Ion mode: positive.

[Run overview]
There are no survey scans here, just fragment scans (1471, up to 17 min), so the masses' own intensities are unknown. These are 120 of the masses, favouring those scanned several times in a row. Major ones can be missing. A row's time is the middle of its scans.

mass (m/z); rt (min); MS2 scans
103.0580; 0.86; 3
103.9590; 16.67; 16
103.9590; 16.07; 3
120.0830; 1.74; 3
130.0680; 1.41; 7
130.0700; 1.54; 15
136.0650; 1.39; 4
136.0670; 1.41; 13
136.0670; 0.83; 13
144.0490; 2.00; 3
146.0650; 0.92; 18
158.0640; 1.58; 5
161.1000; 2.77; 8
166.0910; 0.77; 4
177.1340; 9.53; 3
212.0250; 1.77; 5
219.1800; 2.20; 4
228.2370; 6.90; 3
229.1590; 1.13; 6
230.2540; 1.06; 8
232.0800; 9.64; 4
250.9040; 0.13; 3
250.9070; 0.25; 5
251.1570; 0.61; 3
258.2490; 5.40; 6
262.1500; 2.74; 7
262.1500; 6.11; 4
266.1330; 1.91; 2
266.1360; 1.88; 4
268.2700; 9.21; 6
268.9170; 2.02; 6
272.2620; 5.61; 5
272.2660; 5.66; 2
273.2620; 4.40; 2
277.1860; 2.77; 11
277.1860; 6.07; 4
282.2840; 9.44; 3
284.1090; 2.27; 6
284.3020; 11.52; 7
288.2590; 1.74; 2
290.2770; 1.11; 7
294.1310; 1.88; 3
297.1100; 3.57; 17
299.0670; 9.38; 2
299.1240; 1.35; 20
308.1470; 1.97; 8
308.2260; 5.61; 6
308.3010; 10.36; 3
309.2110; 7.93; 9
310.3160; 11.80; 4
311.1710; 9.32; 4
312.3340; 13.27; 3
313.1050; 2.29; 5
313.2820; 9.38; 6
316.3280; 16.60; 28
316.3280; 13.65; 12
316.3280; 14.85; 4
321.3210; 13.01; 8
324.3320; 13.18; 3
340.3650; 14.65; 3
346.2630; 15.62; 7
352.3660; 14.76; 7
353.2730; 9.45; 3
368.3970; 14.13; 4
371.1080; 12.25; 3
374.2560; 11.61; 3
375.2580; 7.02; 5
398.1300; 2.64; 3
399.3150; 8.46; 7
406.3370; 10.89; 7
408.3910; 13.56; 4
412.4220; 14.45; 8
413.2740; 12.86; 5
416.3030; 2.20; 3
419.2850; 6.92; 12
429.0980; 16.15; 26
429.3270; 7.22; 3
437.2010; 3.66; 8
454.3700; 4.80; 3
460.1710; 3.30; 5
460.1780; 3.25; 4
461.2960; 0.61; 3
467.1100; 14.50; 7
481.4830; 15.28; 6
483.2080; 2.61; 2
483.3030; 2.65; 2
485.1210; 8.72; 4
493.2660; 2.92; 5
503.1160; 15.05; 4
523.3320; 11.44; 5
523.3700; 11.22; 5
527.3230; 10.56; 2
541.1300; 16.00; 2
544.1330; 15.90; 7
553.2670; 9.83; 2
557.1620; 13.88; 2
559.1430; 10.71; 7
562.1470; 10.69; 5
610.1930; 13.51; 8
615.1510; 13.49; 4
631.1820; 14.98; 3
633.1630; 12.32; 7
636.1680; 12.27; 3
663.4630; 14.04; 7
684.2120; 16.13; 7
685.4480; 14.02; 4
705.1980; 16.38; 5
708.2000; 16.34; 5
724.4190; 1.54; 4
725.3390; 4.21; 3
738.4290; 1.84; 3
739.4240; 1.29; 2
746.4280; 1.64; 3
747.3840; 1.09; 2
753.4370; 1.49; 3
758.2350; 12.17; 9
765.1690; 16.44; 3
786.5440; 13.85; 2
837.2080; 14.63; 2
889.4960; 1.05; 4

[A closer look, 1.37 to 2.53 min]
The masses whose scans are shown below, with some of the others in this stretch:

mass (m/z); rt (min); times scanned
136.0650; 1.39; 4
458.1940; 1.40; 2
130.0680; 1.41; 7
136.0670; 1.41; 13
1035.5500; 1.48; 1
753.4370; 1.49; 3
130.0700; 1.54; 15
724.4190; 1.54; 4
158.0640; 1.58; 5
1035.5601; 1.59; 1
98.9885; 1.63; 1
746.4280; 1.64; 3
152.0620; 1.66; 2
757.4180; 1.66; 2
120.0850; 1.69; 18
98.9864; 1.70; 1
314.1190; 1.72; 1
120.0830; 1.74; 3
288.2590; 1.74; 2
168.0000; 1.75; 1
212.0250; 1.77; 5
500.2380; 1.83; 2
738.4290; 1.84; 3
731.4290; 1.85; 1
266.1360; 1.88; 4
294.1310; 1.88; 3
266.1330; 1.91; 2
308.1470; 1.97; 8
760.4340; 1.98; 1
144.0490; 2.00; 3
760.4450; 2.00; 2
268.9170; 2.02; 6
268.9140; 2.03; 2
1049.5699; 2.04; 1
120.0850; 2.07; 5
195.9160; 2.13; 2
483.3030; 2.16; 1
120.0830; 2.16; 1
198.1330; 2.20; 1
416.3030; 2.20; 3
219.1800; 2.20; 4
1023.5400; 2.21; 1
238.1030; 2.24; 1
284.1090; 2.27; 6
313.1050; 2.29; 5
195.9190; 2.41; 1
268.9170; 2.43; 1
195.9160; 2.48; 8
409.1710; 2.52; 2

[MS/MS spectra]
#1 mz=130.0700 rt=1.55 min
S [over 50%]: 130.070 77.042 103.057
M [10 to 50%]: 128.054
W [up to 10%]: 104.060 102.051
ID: Tentative composition C6H12NS+. This scan alone may not settle the call.
Peak assignments:
  130.070: precursor
  103.057: C5H11S+ loss of HCN
  77.042: C3H9S+ loss of C3H3N

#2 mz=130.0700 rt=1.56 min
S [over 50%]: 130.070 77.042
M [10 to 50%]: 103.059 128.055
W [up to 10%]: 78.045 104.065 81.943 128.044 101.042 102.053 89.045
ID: Tentative composition C6H12NS+. This scan alone may not settle the call.
Peak assignments:
  130.070: precursor
  103.059: C5H11S+ loss of HCN
  101.042: C5H9S+ loss of CH3N
  77.042: C3H9S+ loss of C3H3N

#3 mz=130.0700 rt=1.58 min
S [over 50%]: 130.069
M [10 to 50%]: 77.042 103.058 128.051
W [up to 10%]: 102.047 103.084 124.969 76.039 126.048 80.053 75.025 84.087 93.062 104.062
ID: Tentative composition C6H12NS+. This scan alone may not settle the call.
Peak assignments:
  130.069: precursor
  103.058: C5H11S+ loss of HCN
  77.042: C3H9S+ loss of C3H3N

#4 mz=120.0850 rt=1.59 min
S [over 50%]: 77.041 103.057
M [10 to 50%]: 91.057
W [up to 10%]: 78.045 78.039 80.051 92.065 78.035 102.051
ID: Composition C5H14NS+; not identified further.
Peak assignments:
  103.057: C5H11S+ loss of NH3
  91.057: C4H11S+ loss of CH3N

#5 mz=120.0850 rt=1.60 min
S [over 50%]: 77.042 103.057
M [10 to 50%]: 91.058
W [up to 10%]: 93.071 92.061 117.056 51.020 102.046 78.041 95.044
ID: Composition C5H14NS+; not identified further. This scan alone may not settle the call.
Peak assignments:
  103.057: C5H11S+ loss of NH3
  91.058: C4H11S+ loss of CH3N
  77.042: C3H9S+ loss of C2H5N

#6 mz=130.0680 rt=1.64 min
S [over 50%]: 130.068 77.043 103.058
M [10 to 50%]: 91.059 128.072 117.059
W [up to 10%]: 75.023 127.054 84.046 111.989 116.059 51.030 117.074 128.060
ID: Tentative composition C6H12NS+.

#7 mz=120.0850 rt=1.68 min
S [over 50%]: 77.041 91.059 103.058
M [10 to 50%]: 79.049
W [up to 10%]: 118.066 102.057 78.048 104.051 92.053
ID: Composition C5H14NS+; not identified further.

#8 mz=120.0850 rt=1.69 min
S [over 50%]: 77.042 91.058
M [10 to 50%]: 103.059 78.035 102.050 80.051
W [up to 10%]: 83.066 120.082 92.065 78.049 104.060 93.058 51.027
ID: Tentative composition C5H14NS+. This spectrum alone may not be enough to confirm it.
Peak assignments:
  91.058: C4H11S+ loss of CH3N
  77.042: C3H9S+ loss of C2H5N

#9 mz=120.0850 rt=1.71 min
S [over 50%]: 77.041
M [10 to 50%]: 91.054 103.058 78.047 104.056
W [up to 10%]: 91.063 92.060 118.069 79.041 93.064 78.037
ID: Tentative composition C5H14NS+. This spectrum alone may not be enough to confirm it.
Peak assignments:
  103.058: C5H11S+ loss of NH3
  78.037: C2H8NS+ loss of C3H6
  77.041: C3H9S+ loss of C2H5N

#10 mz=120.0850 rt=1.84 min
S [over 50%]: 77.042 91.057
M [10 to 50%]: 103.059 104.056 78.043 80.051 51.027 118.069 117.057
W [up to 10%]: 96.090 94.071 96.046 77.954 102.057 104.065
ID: Tentative composition C5H14NS+. This scan alone may not settle the call.
Peak assignments:
  91.057: C4H11S+ loss of CH3N
  77.042: C3H9S+ loss of C2H5N

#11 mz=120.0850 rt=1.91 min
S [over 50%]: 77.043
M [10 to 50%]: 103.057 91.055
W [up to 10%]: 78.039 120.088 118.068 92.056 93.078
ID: Composition C5H14NS+; not identified further.

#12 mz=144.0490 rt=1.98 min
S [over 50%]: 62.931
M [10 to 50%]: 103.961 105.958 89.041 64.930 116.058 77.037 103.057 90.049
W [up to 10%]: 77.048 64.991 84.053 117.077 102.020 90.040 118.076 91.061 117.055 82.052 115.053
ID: Tentative composition C6H10NOS+. Much of the strong signal is not assigned to this ion.

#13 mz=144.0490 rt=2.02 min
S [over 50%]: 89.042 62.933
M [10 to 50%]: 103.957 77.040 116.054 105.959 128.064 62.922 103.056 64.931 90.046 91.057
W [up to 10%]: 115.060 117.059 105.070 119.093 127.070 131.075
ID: Tentative composition C6H10NOS+. Much of the strong signal is not assigned to this ion.

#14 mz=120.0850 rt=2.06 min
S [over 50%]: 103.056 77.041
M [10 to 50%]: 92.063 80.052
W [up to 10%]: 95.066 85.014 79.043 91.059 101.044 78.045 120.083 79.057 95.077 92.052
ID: Composition C5H14NS+; not identified further. This scan alone may not settle the call.

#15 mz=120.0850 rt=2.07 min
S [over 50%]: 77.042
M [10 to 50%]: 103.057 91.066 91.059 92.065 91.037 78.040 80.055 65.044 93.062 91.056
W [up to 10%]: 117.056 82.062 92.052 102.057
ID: Composition C5H14NS+; not identified further. This scan alone may not settle the call.
Peak assignments:
  103.057: C5H11S+ loss of NH3
  77.042: C3H9S+ loss of C2H5N

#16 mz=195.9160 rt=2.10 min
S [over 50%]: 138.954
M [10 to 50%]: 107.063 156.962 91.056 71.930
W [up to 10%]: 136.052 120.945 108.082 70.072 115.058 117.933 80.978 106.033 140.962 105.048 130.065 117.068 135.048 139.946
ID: Likely inorganic or metal-containing ion. This scan alone may not settle the call.

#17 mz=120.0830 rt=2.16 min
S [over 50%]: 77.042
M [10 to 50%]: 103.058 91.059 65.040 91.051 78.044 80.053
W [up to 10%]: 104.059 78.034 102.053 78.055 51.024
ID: Tentative composition C8H10N+. May be an in-source fragment. Much of the strong signal is not assigned to this ion.

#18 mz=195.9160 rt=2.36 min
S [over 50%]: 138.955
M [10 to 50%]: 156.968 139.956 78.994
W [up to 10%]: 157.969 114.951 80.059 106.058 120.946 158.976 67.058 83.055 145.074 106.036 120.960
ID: Likely inorganic or metal-containing ion.

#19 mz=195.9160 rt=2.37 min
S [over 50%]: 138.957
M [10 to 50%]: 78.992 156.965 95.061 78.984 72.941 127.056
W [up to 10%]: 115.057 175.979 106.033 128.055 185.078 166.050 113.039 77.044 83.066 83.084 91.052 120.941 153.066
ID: Likely inorganic or metal-containing ion. This scan alone may not settle the call.

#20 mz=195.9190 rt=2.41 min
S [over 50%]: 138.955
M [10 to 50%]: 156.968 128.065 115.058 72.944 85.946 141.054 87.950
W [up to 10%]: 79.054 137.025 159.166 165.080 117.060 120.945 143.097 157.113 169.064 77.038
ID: Likely inorganic or metal-containing ion. This scan alone may not settle the call.

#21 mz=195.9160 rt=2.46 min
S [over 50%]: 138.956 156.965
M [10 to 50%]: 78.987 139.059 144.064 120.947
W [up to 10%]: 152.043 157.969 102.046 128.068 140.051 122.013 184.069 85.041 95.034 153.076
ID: Likely inorganic or metal-containing ion.

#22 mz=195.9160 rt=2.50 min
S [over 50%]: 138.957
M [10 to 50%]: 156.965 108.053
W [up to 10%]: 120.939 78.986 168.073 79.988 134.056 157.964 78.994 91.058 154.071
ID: Likely inorganic or metal-containing ion.

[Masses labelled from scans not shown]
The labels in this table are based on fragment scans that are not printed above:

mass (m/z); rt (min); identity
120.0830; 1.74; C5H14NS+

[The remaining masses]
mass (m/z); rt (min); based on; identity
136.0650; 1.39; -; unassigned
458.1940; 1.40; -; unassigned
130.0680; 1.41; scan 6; tentatively C6H12NS+
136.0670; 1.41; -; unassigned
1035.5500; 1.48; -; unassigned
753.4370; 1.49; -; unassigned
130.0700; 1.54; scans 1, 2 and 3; tentatively C6H12NS+
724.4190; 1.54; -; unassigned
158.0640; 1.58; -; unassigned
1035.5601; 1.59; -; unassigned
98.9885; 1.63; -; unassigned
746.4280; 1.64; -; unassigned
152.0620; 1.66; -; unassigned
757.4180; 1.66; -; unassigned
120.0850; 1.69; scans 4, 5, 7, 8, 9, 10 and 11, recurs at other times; C5H14NS+ (perhaps background, or a peak's tail)
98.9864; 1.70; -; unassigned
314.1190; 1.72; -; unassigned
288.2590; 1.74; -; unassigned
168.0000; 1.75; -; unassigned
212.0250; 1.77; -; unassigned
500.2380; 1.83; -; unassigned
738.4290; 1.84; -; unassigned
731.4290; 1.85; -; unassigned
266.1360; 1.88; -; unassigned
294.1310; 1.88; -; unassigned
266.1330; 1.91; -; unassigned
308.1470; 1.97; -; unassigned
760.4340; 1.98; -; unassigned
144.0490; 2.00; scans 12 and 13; tentatively C6H10NOS+ (the spectrum may be mixed)
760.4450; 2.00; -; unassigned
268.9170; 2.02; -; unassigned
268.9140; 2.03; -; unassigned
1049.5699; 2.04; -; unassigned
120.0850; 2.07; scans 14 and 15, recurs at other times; probably C5H14NS+ (perhaps background, or a peak's tail)
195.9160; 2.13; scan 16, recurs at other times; probably an inorganic or metal-containing ion (perhaps background, or a peak's tail)
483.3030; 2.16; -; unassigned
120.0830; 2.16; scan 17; tentatively C8H10N+ (the spectrum may be mixed)
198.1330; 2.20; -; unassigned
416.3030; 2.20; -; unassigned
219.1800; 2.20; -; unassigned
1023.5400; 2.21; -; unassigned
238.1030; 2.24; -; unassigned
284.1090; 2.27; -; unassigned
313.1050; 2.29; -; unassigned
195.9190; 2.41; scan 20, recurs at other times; probably an inorganic or metal-containing ion (perhaps background, or a peak's tail)
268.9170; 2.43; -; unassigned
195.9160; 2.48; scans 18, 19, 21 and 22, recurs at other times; probably an inorganic or metal-containing ion (perhaps background, or a peak's tail)
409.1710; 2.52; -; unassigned